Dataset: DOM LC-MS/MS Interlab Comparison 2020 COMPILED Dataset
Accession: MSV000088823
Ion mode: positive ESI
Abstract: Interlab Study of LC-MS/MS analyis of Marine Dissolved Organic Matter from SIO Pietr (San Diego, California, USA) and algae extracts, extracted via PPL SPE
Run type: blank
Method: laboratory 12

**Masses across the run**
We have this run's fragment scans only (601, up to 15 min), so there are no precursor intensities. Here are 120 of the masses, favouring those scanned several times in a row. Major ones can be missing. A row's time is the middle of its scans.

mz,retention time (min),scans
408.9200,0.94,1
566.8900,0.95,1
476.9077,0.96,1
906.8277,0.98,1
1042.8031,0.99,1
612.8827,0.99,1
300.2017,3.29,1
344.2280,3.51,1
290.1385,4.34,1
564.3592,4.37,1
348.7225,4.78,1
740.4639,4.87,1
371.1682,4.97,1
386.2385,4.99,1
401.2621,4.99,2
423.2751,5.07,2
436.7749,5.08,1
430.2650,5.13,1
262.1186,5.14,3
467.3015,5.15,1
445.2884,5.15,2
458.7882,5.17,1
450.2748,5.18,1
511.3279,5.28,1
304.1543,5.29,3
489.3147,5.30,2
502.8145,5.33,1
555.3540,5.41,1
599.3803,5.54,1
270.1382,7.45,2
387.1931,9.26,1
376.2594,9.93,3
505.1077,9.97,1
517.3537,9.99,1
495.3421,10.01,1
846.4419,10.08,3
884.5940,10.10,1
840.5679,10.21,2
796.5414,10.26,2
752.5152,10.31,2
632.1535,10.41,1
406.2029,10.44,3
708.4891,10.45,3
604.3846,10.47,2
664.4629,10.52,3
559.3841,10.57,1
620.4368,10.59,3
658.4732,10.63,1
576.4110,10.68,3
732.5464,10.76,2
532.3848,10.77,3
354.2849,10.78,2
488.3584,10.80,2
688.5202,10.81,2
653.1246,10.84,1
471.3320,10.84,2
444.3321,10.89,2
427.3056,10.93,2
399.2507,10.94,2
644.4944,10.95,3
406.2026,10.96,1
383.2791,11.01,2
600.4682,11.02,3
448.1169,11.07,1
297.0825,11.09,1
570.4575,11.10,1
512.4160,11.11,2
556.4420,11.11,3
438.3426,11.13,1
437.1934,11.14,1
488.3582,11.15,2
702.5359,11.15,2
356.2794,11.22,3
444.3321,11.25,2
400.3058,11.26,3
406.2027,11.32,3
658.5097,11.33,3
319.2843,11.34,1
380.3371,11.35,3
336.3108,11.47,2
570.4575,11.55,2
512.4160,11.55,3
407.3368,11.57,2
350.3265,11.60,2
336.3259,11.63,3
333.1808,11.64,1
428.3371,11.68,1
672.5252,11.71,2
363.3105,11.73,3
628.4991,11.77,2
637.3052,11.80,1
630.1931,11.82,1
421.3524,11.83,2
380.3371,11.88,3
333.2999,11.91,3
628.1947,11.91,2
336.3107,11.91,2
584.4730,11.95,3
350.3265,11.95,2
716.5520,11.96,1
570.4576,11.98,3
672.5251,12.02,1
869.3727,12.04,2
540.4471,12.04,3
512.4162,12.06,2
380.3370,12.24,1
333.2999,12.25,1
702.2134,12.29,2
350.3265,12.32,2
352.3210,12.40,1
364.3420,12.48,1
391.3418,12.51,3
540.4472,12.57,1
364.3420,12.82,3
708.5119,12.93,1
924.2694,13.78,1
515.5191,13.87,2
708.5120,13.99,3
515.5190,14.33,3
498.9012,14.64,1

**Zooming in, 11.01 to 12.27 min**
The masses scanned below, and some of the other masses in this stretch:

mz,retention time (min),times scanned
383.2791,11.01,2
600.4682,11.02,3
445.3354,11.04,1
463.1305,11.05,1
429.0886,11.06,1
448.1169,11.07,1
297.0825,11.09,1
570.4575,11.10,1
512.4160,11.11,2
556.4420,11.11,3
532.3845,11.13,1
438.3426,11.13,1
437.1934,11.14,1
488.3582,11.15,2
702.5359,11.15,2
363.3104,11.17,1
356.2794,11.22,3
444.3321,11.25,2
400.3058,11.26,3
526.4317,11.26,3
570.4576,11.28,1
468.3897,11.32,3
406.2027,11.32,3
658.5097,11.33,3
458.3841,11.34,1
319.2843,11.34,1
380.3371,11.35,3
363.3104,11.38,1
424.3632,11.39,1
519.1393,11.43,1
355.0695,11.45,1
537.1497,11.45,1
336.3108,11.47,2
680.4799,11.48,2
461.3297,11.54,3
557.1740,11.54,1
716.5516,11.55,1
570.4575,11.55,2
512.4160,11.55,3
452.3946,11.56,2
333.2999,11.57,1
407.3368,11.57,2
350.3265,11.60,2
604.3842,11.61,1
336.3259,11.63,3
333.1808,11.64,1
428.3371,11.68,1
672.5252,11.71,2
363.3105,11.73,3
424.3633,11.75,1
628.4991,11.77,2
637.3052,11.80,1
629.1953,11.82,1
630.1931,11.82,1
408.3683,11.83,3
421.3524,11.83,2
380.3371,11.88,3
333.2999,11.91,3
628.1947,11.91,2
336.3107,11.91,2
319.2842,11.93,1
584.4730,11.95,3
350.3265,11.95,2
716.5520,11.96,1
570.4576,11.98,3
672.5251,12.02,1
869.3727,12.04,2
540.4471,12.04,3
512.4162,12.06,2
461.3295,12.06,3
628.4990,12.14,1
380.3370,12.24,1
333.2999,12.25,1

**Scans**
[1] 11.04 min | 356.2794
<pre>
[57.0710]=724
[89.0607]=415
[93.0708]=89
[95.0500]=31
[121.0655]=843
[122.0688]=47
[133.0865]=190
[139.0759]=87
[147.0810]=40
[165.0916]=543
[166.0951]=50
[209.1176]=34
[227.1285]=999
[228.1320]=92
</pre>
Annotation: Likely CC(C)(C)CC(C)(C)c1ccc(OCCOCCOCCO)cc1 (C20H34O4, [M+NH4]+). Class: Benzene and substituted derivatives.
Structure candidates for C20H34O4 [M+NH4]+, most likely first:
  CC(C)(C)CC(C)(C)c1ccc(OCCOCCOCCO)cc1, p=0.73
  not listed, p=0.27
Peak formulas, by exact mass:
  227.1285: C12H19O4+
  165.0916: C10H13O2+
  139.0759: C8H11O2+
  121.0655: C8H9O+
  93.0708: C7H9+
  57.0710: C4H9+

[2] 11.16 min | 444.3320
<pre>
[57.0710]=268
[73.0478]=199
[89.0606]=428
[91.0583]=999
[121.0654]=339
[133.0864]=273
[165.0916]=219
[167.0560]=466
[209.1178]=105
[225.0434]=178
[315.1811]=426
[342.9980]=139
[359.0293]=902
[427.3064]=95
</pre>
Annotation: By mass alone: 121.0654 C8H9O+, 89.0606 C4H9O2+. Commonly read as 89.0606 (polyethylene glycol unit), though other structures fit. No confident formula. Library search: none.

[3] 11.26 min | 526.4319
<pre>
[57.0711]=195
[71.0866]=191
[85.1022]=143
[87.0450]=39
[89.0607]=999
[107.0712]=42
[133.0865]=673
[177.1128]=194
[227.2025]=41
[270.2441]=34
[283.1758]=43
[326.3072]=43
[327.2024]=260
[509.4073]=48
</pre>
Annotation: [M+NH4]+ of C27H56O8; a weak lead is CCCCCCCCCCCCCOCCOCCOCCOCCOCCOCCOCCO or something close to it. Class: Organooxygen compounds.
Peak formulas, by exact mass:
  509.4073: C27H57O8+
  327.2024: C14H31O8+
  227.2025: C14H27O2+
  107.0712: C4H11O3+
  85.1022: C6H13+
  71.0866: C5H11+
  57.0711: C4H9+

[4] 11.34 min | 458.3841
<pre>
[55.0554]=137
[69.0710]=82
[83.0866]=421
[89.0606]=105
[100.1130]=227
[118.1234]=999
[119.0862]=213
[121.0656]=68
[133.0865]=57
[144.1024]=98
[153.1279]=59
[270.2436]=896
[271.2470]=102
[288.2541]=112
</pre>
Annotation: Likely formula C26H51NO5 ([M+H]+, ion C26H52NO5+).
Peak formulas, by exact mass:
  270.2436: C16H32NO2+
  153.1279: C10H17O+
  144.1024: C7H14NO2+
  121.0656: C8H9O+
  119.0862: C9H11+
  118.1234: C6H16NO+
  100.1130: C6H14N+
  83.0866: C6H11+
  69.0710: C5H9+
  55.0554: C4H7+

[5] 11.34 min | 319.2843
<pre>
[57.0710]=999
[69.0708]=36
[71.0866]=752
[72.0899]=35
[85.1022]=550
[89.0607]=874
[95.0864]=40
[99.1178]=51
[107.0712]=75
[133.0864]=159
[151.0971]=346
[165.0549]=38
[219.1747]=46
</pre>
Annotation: Likely formula C18H38O4 ([M+H]+, ion C18H39O4+). Class: Organooxygen compounds.
Peak formulas, by exact mass:
  151.0971: C6H15O4+
  107.0712: C4H11O3+
  99.1178: C7H15+
  95.0864: C7H11+
  85.1022: C6H13+
  71.0866: C5H11+
  57.0710: C4H9+

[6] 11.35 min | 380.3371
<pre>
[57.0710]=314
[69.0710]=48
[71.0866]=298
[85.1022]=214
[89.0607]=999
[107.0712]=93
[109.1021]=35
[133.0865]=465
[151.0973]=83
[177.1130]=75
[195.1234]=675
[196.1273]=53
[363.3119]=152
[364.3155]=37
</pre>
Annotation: [M+NH4]+ of C20H42O5; a weak lead is 3,6,9,12-Tetraoxatetracosan-1-ol, CCCCCCCCCCCCOCCOCCOCCOCCO or something close to it. Class: Organooxygen compounds.
Peak formulas, by exact mass:
  363.3119: C20H43O5+
  195.1234: C8H19O5+
  151.0973: C6H15O4+
  107.0712: C4H11O3+
  85.1022: C6H13+
  71.0866: C5H11+
  69.0710: C5H9+
  57.0710: C4H9+

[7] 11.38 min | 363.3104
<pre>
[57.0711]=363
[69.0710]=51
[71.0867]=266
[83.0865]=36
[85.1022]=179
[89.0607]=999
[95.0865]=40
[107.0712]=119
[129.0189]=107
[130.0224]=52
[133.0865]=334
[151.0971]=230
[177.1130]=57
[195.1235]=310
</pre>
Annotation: Comes out with scan 6, and the two masses fit one molecule, C20H42O5, as [M+NH4]+ there and [M+H]+ here. 3,6,9,12-Tetraoxatetracosan-1-ol, CCCCCCCCCCCCOCCOCCOCCOCCO or a close isomer (C20H42O5, [M+H]+). Class: Organooxygen compounds.
Structure candidates for C20H42O5 [M+H]+, most likely first:
  3,6,9,12-Tetraoxatetracosan-1-ol, CCCCCCCCCCCCOCCOCCOCCOCCO, p=0.43
  not listed, p=0.57
Peak formulas, by exact mass:
  195.1235: C8H19O5+
  151.0971: C6H15O4+
  107.0712: C4H11O3+
  95.0865: C7H11+
  85.1022: C6H13+
  71.0867: C5H11+
  69.0710: C5H9+
  57.0711: C4H9+

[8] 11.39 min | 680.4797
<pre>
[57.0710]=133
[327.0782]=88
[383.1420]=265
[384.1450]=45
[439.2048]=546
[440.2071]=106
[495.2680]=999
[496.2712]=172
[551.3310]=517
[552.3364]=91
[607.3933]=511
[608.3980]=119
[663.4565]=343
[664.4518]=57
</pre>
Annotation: Likely Tris(2,4-di-tert-butylphenyl)phosphate, CC(C)(C)c1ccc(OP(=O)(Oc2ccc(C(C)(C)C)cc2C(C)(C)C)Oc2ccc(C(C)(C)C)cc2C(C)(C)C)c(C(C)(C)C)c1 (C42H63O4P, [M+NH4]+). Class: Organic phosphoric acids and derivatives.
Structure candidates for C42H63O4P [M+NH4]+, most likely first:
  Tris(2,4-di-tert-butylphenyl)phosphate, CC(C)(C)c1ccc(OP(=O)(Oc2ccc(C(C)(C)C)cc2C(C)(C)C)Oc2ccc(C(C)(C)C)cc2C(C)(C)C)c(C(C)(C)C)c1, p=0.86
  not listed, p=0.14
Peak formulas, by exact mass:
  664.4518: C41H63NO4P+
  663.4565: C42H64O4P+
  607.3933: C38H56O4P+
  551.3310: C34H48O4P+
  495.2680: C30H40O4P+
  439.2048: C26H32O4P+
  383.1420: C22H24O4P+
  57.0710: C4H9+

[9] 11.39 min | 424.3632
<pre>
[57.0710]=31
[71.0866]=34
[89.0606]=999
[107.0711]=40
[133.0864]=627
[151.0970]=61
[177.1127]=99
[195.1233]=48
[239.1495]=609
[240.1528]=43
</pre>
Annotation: Likely Laureth-5, CCCCCCCCCCCCOCCOCCOCCOCCOCCO or a close isomer (C22H46O6, [M+NH4]+). Class: Organooxygen compounds.
Structure candidates for C22H46O6 [M+NH4]+, most likely first:
  Laureth-5, CCCCCCCCCCCCOCCOCCOCCOCCOCCO, p=0.26
  CCCCCCCCCCC(C)OCCOCCOCCOCCOCCO, p=0.17
  CCCCCCCCCC(CC)OCCOCCOCCOCCOCCO, p=0.09
  CCCCCCCC(CCCC)OCCOCCOCCOCCOCCO, p=0.04
  not listed, p=0.44
Peak formulas, by exact mass:
  195.1233: C8H19O5+
  151.0970: C6H15O4+
  107.0711: C4H11O3+

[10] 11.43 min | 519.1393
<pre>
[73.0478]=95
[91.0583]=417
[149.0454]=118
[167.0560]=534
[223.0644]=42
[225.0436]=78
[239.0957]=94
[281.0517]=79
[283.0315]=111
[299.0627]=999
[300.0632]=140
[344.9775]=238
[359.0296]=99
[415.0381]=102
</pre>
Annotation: Reads as siloxane background ion.

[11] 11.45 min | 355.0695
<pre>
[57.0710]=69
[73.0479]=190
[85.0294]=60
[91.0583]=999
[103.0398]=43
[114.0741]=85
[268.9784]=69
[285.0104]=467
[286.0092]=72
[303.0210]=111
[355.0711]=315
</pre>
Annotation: Reads as siloxane background ion.

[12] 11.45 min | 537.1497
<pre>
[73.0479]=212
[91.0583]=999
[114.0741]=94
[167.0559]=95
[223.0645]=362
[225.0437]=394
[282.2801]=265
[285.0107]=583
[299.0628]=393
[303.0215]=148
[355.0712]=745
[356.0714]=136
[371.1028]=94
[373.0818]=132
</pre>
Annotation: Reads as siloxane background ion.

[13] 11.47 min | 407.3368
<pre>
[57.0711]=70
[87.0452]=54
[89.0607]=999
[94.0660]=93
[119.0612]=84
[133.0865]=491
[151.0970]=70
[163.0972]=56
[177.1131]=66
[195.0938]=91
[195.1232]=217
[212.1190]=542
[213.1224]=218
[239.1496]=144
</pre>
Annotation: Likely Laureth-5, CCCCCCCCCCCCOCCOCCOCCOCCOCCO or a close isomer (C22H46O6, [M+H]+). Class: Organooxygen compounds.
Structure candidates for C22H46O6 [M+H]+, most likely first:
  Laureth-5, CCCCCCCCCCCCOCCOCCOCCOCCOCCO, p=0.15
  not listed, p=0.85
Peak formulas, by exact mass:
  239.1496: C10H23O6+
  195.1232: C8H19O5+
  163.0972: C7H15O4+
  151.0970: C6H15O4+
  87.0452: C4H7O2+
  57.0711: C4H9+

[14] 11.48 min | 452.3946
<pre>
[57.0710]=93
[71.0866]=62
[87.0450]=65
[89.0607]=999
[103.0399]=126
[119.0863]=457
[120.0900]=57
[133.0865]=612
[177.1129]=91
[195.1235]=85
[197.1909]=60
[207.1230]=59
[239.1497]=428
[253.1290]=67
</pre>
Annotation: Likely CCCCCCCCCCCCCCOCCOCCOCCOCCOCCO or a close isomer (C24H50O6, [M+NH4]+). Class: Organooxygen compounds.
Peak formulas, by exact mass:
  239.1497: C10H23O6+
  197.1909: C13H25O+
  195.1235: C8H19O5+
  119.0863: C9H11+
  103.0399: C4H7O3+
  87.0450: C4H7O2+
  71.0866: C5H11+
  57.0710: C4H9+

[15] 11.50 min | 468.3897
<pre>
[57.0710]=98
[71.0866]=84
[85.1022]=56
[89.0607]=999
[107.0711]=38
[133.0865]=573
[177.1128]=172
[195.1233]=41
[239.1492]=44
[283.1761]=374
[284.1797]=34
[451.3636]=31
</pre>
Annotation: Likely formula C24H50O7 ([M+NH4]+, ion C24H54NO7+). Class: Organooxygen compounds.
Structure candidates for C24H50O7 [M+NH4]+, most likely first:
  Hexaethylene glycol monododecyl ether, CCCCCCCCCCCCOCCOCCOCCOCCOCCOCCO, p=0.21
  CCCCCCCCCCC(C)OCCOCCOCCOCCOCCOCCO (in silico), p=0.05
  not listed, p=0.74
Peak formulas, by exact mass:
  283.1761: C12H27O7+
  195.1233: C8H19O5+
  85.1022: C6H13+
  71.0866: C5H11+
  57.0710: C4H9+

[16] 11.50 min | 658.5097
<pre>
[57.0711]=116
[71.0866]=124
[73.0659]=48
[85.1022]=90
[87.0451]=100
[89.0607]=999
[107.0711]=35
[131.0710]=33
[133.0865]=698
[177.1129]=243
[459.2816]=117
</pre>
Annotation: [M+NH4]+ of C33H68O11; a weak lead is C13-Alcohol-10-ethoxylate, CCCCCCCCCCCCCOCCOCCOCCOCCOCCOCCOCCOCCOCCOCCO or something close to it. Class: Organooxygen compounds.
Structure candidates for C33H68O11 [M+NH4]+, most likely first:
  C13-Alcohol-10-ethoxylate, CCCCCCCCCCCCCOCCOCCOCCOCCOCCOCCOCCOCCOCCOCCO, p=0.38
  CC(C)CCCCCCCCCCOCCOCCOCCOCCOCCOCCOCCOCCOCCOCCO, p=0.04
  not listed, p=0.58
Peak formulas, by exact mass:
  459.2816: C20H43O11+
  89.0607: C4H9O2+
  87.0451: C4H7O2+
  85.1022: C6H13+
  73.0659: C4H9O+
  71.0866: C5H11+
  57.0711: C4H9+

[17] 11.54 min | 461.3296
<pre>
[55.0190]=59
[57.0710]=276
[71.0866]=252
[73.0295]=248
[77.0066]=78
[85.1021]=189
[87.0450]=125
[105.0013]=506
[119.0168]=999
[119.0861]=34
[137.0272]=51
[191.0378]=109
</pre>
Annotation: Ion formula probably C25H49O5S+.
Peak formulas, by exact mass:
  191.0378: C7H11O4S+
  137.0272: C4H9O3S+
  119.0168: C4H7O2S+
  105.0013: C3H5O2S+
  87.0450: C4H7O2+
  85.1021: C6H13+
  77.0066: C2H5OS+
  73.0295: C3H5O2+
  71.0866: C5H11+
  57.0710: C4H9+
  55.0190: C3H3O+

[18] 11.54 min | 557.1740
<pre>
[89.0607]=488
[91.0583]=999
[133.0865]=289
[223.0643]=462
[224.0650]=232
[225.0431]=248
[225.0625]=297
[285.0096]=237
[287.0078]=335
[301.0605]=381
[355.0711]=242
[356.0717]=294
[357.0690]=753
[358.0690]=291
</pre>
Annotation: By mass alone: 89.0607 C4H9O2+. Commonly read as 89.0607 (polyethylene glycol unit), though other structures fit. No confident formula. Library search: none.

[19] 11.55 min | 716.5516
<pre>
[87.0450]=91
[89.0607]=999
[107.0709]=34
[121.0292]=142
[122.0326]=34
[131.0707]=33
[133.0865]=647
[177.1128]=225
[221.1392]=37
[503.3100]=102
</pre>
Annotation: Likely formula C36H74O12 ([M+NH4]+, ion C36H78NO12+). Class: Organooxygen compounds.
Structure candidates for C36H74O12 [M+NH4]+, most likely first:
  CCCCCCCCCCCCCCOCCOCCOCCOCCOCCOCCOCCOCCOCCOCCOCCO, p=0.46
  not listed, p=0.54
Peak formulas, by exact mass:
  503.3100: C22H47O12+
  121.0292: C7H5O2+
  89.0607: C4H9O2+
  87.0450: C4H7O2+

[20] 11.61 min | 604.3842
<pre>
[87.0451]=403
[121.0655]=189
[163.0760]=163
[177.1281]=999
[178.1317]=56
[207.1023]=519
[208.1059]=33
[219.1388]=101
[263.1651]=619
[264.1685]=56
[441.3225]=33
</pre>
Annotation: Cc1cc(CCC(=O)OCCOCCOCCOC(=O)CCc2cc(C)c(O)c(C(C)(C)C)c2)cc(C(C)(C)C)c1O or a close isomer (C34H50O8, [M+NH4]+). Class: Benzene and substituted derivatives.
Structure candidates for C34H50O8 [M+NH4]+, most likely first:
  Cc1cc(CCC(=O)OCCOCCOCCOC(=O)CCc2cc(C)c(O)c(C(C)(C)C)c2)cc(C(C)(C)C)c1O, p=0.43
  not listed, p=0.57
Peak formulas, by exact mass:
  263.1651: C16H23O3+
  219.1388: C14H19O2+
  207.1023: C12H15O3+
  177.1281: C12H17O+
  163.0760: C10H11O2+
  121.0655: C8H9O+
  87.0451: C4H7O2+

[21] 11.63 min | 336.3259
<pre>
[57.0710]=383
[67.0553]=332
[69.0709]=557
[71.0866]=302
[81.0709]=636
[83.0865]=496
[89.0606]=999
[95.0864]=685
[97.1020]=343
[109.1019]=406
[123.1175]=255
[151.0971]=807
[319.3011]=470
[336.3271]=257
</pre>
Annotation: Ion formula probably C22H42NO+.
Peak formulas, by exact mass:
  336.3271: C22H42NO+ precursor
  319.3011: C22H39O+
  123.1175: C9H15+
  109.1019: C8H13+
  97.1020: C7H13+
  95.0864: C7H11+
  83.0865: C6H11+
  81.0709: C6H9+
  71.0866: C5H11+
  69.0709: C5H9+
  67.0553: C5H7+
  57.0710: C4H9+

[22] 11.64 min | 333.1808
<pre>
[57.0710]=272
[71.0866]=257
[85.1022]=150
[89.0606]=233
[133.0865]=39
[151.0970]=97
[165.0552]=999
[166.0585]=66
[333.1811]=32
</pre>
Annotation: [M+H]+ of C18H24N2O4: Isoxaben, CCC(C)(CC)c1cc(NC(=O)c2c(OC)cccc2OC)on1. Class: Benzene and substituted derivatives.
Structure candidates for C18H24N2O4 [M+H]+, most likely first:
  Isoxaben, CCC(C)(CC)c1cc(NC(=O)c2c(OC)cccc2OC)on1, p=0.98
  not listed, p=0.02
Peak formulas, by exact mass:
  333.1811: C18H25N2O4+ precursor
  165.0552: C9H9O3+
  151.0970: C6H15O4+
  85.1022: C6H13+
  71.0866: C5H11+
  57.0710: C4H9+

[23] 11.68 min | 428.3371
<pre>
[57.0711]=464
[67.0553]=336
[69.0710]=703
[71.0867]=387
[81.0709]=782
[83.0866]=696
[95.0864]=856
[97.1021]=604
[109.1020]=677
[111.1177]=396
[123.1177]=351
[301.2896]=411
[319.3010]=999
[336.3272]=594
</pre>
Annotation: The ion is C24H46NO5+.
Peak formulas, by exact mass:
  336.3272: C22H42NO+
  319.3010: C22H39O+
  123.1177: C9H15+
  111.1177: C8H15+
  109.1020: C8H13+
  97.1021: C7H13+
  95.0864: C7H11+
  83.0866: C6H11+
  81.0709: C6H9+
  71.0867: C5H11+
  69.0710: C5H9+
  67.0553: C5H7+
  57.0711: C4H9+

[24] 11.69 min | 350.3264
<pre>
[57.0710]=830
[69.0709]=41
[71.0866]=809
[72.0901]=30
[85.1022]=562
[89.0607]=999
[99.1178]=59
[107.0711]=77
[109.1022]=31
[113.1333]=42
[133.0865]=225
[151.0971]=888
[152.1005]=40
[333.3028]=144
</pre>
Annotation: Likely formula C19H40O4 ([M+NH4]+, ion C19H44NO4+). Class: Organooxygen compounds.
Structure candidates for C19H40O4 [M+NH4]+, most likely first:
  2-[2-(2-tridecoxyethoxy)ethoxy]ethanol, CCCCCCCCCCCCCOCCOCCOCCO, p=0.53
  2-[2-[2-(11-methyldodecoxy)ethoxy]ethoxy]ethanol, CC(C)CCCCCCCCCCOCCOCCOCCO, p=0.07
  not listed, p=0.40
Peak formulas, by exact mass:
  333.3028: C19H41O4+
  151.0971: C6H15O4+
  113.1333: C8H17+
  107.0711: C4H11O3+
  99.1178: C7H15+
  85.1022: C6H13+
  71.0866: C5H11+
  69.0709: C5H9+
  57.0710: C4H9+

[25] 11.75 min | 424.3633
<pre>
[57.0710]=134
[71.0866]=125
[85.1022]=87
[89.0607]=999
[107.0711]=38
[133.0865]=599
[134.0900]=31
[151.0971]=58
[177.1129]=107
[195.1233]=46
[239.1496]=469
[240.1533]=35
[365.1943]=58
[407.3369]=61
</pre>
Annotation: Likely Laureth-5, CCCCCCCCCCCCOCCOCCOCCOCCOCCO or a close isomer (C22H46O6, [M+NH4]+). Class: Organooxygen compounds.
Peak formulas, by exact mass:
  239.1496: C10H23O6+
  195.1233: C8H19O5+
  151.0971: C6H15O4+
  85.1022: C6H13+
  71.0866: C5H11+
  57.0710: C4H9+

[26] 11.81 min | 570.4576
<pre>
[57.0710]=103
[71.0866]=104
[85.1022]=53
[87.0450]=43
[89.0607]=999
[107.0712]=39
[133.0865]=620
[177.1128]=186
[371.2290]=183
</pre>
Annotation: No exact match. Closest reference: Polidocanol, CCCCCCCCCCCCOCCOCCOCCOCCOCCOCCOCCOCCOCCO ([M+NH4]+ 600.4681), shifted by -30.0106 (-CH2O). Ion C29H64NO9+, neutral C29H60O9. Treat the relationship as a lead only.
Peak formulas, by exact mass:
  107.0712: C4H11O3+
  89.0607: C4H9O2+
  87.0450: C4H7O2+
  85.1022: C6H13+
  71.0866: C5H11+
  57.0710: C4H9+

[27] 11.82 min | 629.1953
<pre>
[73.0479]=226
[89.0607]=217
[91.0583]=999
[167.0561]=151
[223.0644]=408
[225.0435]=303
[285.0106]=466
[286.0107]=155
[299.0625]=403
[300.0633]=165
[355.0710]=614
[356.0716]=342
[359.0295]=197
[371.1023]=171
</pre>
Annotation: Reads as siloxane background ion.

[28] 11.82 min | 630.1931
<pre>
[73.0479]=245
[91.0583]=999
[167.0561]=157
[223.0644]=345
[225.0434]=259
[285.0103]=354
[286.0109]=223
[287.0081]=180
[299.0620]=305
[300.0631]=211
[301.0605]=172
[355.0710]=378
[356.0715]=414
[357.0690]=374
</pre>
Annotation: No confident formula. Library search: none.

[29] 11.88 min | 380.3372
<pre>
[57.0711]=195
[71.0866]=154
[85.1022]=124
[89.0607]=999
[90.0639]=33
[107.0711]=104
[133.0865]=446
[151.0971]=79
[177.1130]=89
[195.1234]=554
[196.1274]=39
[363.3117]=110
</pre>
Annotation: 3,6,9,12-Tetraoxatetracosan-1-ol, CCCCCCCCCCCCOCCOCCOCCOCCO or a close isomer (C20H42O5, [M+NH4]+). Class: Organooxygen compounds.
Structure candidates for C20H42O5 [M+NH4]+, most likely first:
  3,6,9,12-Tetraoxatetracosan-1-ol, CCCCCCCCCCCCOCCOCCOCCOCCO, p=0.40
  2-[2-[2-[2-(5-methylundecoxy)ethoxy]ethoxy]ethoxy]ethanol, CCCCCCC(C)CCCCOCCOCCOCCOCCO, p=0.05
  not listed, p=0.55
Peak formulas, by exact mass:
  363.3117: C20H43O5+
  195.1234: C8H19O5+
  151.0971: C6H15O4+
  107.0711: C4H11O3+
  85.1022: C6H13+
  71.0866: C5H11+
  57.0711: C4H9+

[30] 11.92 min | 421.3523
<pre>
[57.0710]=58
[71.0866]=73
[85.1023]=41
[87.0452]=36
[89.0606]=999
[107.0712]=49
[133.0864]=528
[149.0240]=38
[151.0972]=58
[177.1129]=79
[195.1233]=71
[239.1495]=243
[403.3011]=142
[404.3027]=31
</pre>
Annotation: Likely formula C23H48O6 ([M+H]+, ion C23H49O6+). Class: Organooxygen compounds.
Structure candidates for C23H48O6 [M+H]+, most likely first:
  2-[2-[2-[2-(2-tridecoxyethoxy)ethoxy]ethoxy]ethoxy]ethanol, CCCCCCCCCCCCCOCCOCCOCCOCCOCCO, p=0.48
  not listed, p=0.52
Peak formulas, by exact mass:
  195.1233: C8H19O5+
  151.0972: C6H15O4+
  107.0712: C4H11O3+
  85.1023: C6H13+
  71.0866: C5H11+
  57.0710: C4H9+

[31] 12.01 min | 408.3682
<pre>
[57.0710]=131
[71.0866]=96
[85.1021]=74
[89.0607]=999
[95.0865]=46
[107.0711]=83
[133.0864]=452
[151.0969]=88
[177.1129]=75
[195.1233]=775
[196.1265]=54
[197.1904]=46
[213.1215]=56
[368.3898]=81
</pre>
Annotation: Likely formula C22H46O5 ([M+NH4]+, ion C22H50NO5+). Class: Organooxygen compounds.
Structure candidates for C22H46O5 [M+NH4]+, most likely first:
  2-[2-[2-(2-tetradecoxyethoxy)ethoxy]ethoxy]ethanol, CCCCCCCCCCCCCCOCCOCCOCCOCCO, p=0.53
  not listed, p=0.47
Peak formulas, by exact mass:
  197.1904: C13H25O+
  195.1233: C8H19O5+
  151.0969: C6H15O4+
  107.0711: C4H11O3+
  95.0865: C7H11+
  85.1021: C6H13+
  71.0866: C5H11+
  57.0710: C4H9+

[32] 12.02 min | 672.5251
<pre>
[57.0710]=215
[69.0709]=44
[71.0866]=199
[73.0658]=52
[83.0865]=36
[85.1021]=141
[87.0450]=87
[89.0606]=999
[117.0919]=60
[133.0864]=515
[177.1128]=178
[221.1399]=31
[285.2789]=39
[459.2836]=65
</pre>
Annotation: [M+NH4]+ of C34H70O11; a weak lead is CCCCCCCCCCCCCCOCCOCCOCCOCCOCCOCCOCCOCCOCCOCCO or something close to it. Class: Organooxygen compounds.
Peak formulas, by exact mass:
  459.2836: C20H43O11+
  117.0919: C6H13O2+
  89.0606: C4H9O2+
  87.0450: C4H7O2+
  85.1021: C6H13+
  73.0658: C4H9O+
  71.0866: C5H11+
  69.0709: C5H9+
  57.0710: C4H9+

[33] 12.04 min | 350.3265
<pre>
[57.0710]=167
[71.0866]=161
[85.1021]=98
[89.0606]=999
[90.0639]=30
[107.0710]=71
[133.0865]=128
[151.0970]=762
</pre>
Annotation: Likely formula C19H40O4 ([M+NH4]+, ion C19H44NO4+). Class: Organooxygen compounds.
Structure candidates for C19H40O4 [M+NH4]+, most likely first:
  2-[2-(2-tridecoxyethoxy)ethoxy]ethanol, CCCCCCCCCCCCCOCCOCCOCCO, p=0.53
  2-[2-[2-(11-methyldodecoxy)ethoxy]ethoxy]ethanol, CC(C)CCCCCCCCCCOCCOCCOCCO, p=0.07
  not listed, p=0.40
Peak formulas, by exact mass:
  151.0970: C6H15O4+
  107.0710: C4H11O3+
  85.1021: C6H13+
  71.0866: C5H11+
  57.0710: C4H9+

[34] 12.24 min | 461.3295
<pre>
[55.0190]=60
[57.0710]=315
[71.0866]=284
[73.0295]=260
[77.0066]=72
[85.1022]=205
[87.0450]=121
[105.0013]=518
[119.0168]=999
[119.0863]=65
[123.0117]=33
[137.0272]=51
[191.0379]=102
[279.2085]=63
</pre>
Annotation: Likely formula C25H48O5S ([M+H]+, ion C25H49O5S+).
Structure candidates for C25H48O5S [M+H]+, most likely first:
  CCCCCCCCCCCCCCCCCCOC(=O)CCS(=O)CCC(=O)OC (in silico), p=0.19
  not listed, p=0.81
Peak formulas, by exact mass:
  191.0379: C7H11O4S+
  137.0272: C4H9O3S+
  119.0863: C9H11+
  119.0168: C4H7O2S+
  105.0013: C3H5O2S+
  87.0450: C4H7O2+
  85.1022: C6H13+
  77.0066: C2H5OS+
  73.0295: C3H5O2+
  71.0866: C5H11+
  57.0710: C4H9+
  55.0190: C3H3O+

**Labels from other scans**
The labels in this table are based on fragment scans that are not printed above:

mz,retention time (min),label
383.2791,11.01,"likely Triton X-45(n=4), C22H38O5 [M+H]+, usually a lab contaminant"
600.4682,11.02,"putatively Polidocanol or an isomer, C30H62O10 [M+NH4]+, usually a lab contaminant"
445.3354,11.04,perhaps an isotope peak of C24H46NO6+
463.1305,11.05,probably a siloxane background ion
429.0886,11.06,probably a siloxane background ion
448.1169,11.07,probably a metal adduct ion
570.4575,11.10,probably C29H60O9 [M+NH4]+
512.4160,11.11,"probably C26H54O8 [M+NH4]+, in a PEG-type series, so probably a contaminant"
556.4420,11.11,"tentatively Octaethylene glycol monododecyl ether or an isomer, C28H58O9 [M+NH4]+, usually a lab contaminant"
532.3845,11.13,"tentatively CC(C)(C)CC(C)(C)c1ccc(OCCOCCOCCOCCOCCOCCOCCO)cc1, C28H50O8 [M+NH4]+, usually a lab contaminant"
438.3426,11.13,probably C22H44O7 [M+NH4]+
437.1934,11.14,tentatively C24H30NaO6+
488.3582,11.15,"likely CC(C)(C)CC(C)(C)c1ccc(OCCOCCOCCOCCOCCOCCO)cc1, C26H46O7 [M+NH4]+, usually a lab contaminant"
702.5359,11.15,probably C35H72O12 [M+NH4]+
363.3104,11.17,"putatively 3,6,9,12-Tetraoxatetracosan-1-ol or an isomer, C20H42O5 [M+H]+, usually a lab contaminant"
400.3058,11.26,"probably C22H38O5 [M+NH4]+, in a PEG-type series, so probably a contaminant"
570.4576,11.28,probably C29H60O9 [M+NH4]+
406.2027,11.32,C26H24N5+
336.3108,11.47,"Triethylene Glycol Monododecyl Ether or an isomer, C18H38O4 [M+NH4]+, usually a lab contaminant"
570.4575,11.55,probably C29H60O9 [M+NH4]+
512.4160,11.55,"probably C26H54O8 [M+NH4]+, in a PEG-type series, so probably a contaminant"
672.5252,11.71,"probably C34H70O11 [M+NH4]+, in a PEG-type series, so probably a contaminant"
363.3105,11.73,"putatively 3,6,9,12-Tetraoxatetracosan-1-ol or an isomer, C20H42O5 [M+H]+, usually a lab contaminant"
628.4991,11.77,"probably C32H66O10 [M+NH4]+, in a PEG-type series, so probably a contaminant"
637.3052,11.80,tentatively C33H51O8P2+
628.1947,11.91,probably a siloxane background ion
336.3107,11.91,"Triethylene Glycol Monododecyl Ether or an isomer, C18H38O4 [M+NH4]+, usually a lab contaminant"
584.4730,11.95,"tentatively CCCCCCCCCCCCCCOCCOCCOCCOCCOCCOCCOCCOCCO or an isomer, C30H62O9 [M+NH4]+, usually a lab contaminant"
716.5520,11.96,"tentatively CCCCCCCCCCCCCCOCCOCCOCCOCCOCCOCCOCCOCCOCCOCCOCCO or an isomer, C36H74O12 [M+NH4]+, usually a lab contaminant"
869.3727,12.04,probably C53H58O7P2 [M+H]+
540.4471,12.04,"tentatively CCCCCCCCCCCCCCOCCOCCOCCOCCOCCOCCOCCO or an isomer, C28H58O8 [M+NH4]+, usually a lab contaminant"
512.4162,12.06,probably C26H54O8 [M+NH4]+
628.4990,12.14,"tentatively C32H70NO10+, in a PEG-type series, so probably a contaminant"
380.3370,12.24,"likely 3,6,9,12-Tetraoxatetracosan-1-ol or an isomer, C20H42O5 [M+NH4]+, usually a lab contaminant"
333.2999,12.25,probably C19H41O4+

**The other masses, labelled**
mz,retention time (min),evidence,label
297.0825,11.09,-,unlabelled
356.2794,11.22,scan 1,"likely CC(C)(C)CC(C)(C)c1ccc(OCCOCCOCCO)cc1, C20H34O4 [M+NH4]+, usually a lab contaminant"
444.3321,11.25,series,"probably a PEG-type polymer or detergent, in a series with steps of C2H4O"
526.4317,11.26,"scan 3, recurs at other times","tentatively CCCCCCCCCCCCCOCCOCCOCCOCCOCCOCCOCCO or an isomer, C27H56O8 [M+NH4]+, usually a lab contaminant (perhaps background, or a peak's tail)"
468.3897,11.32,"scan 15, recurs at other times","probably C24H50O7 [M+NH4]+ (perhaps background, or a peak's tail)"
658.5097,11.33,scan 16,"tentatively C13-Alcohol-10-ethoxylate or an isomer, C33H68O11 [M+NH4]+, usually a lab contaminant"
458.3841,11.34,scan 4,probably C26H51NO5 [M+H]+
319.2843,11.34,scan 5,probably C18H38O4 [M+H]+
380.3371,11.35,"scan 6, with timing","probably [M+NH4]+ of the molecule that gives 363.3104 (3,6,9,12-Tetraoxatetracosan-1-ol or an isomer), usually a lab contaminant"
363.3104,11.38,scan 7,"3,6,9,12-Tetraoxatetracosan-1-ol or an isomer, C20H42O5 [M+H]+, usually a lab contaminant"
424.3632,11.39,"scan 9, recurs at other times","likely Laureth-5 or an isomer, C22H46O6 [M+NH4]+, usually a lab contaminant (perhaps background, or a peak's tail)"
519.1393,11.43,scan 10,probably a siloxane background ion
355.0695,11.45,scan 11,probably a siloxane background ion
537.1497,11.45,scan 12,probably a siloxane background ion
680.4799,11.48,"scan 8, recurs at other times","likely Tris(2,4-di-tert-butylphenyl)phosphate, C42H63O4P [M+NH4]+, usually a lab contaminant (perhaps background, or a peak's tail)"
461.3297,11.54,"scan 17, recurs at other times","tentatively C25H49O5S+ (perhaps background, or a peak's tail)"
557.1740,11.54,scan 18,unlabelled
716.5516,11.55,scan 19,"probably C36H74O12 [M+NH4]+, in a PEG-type series, so probably a contaminant"
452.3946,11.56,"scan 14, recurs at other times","likely CCCCCCCCCCCCCCOCCOCCOCCOCCOCCO or an isomer, C24H50O6 [M+NH4]+, usually a lab contaminant (perhaps background, or a peak's tail)"
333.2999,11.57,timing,probably [M+H]+ of the molecule that gives 350.3265 (C19H40O4)
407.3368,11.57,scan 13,"likely Laureth-5 or an isomer, C22H46O6 [M+H]+, usually a lab contaminant"
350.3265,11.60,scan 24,probably C19H40O4 [M+NH4]+
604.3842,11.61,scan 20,"Cc1cc(CCC(=O)OCCOCCOCCOC(=O)CCc2cc(C)c(O)c(C(C)(C)C)c2)cc(C(C)(C)C)c1O or an isomer, C34H50O8 [M+NH4]+, usually a lab contaminant"
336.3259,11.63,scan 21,tentatively C22H42NO+
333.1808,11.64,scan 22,"Isoxaben, C18H24N2O4 [M+H]+"
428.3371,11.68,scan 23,C24H46NO5+
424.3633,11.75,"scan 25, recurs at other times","likely Laureth-5 or an isomer, C22H46O6 [M+NH4]+, usually a lab contaminant (perhaps background, or a peak's tail)"
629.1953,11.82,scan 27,probably a siloxane background ion
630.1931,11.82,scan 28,unlabelled
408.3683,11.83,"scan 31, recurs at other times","probably C22H46O5 [M+NH4]+ (perhaps background, or a peak's tail)"
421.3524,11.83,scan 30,probably C23H48O6 [M+H]+
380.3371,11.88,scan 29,"3,6,9,12-Tetraoxatetracosan-1-ol or an isomer, C20H42O5 [M+NH4]+, usually a lab contaminant"
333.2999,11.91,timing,probably [M+H]+ of the molecule that gives 350.3265 (C19H40O4)
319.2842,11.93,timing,"probably [M+H]+ of the molecule that gives 336.3107 (Triethylene Glycol Monododecyl Ether or an isomer), usually a lab contaminant"
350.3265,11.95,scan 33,probably C19H40O4 [M+NH4]+
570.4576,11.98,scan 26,probably C29H60O9 [M+NH4]+
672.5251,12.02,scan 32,"tentatively CCCCCCCCCCCCCCOCCOCCOCCOCCOCCOCCOCCOCCOCCOCCO or an isomer, C34H70O11 [M+NH4]+, usually a lab contaminant"
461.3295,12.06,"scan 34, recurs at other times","probably C25H48O5S [M+H]+ (perhaps background, or a peak's tail)"

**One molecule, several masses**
- At 11.38 min, 2 masses probably come from one molecule, 3,6,9,12-Tetraoxatetracosan-1-ol or an isomer (C20H42O5), usually a lab contaminant: 363.3104 [M+H]+ and 380.3371 [M+NH4]+.
- At 11.60 min, 2 masses probably come from one molecule, C19H40O4: 350.3265 [M+NH4]+ and 333.2999 [M+H]+.
- At 11.91 min, 2 masses probably come from one molecule, Triethylene Glycol Monododecyl Ether or an isomer (C18H38O4), usually a lab contaminant: 336.3107 [M+NH4]+ and 319.2842 [M+H]+.
- At 11.95 min, 2 masses probably come from one molecule, C19H40O4: 350.3265 [M+NH4]+ and 333.2999 [M+H]+.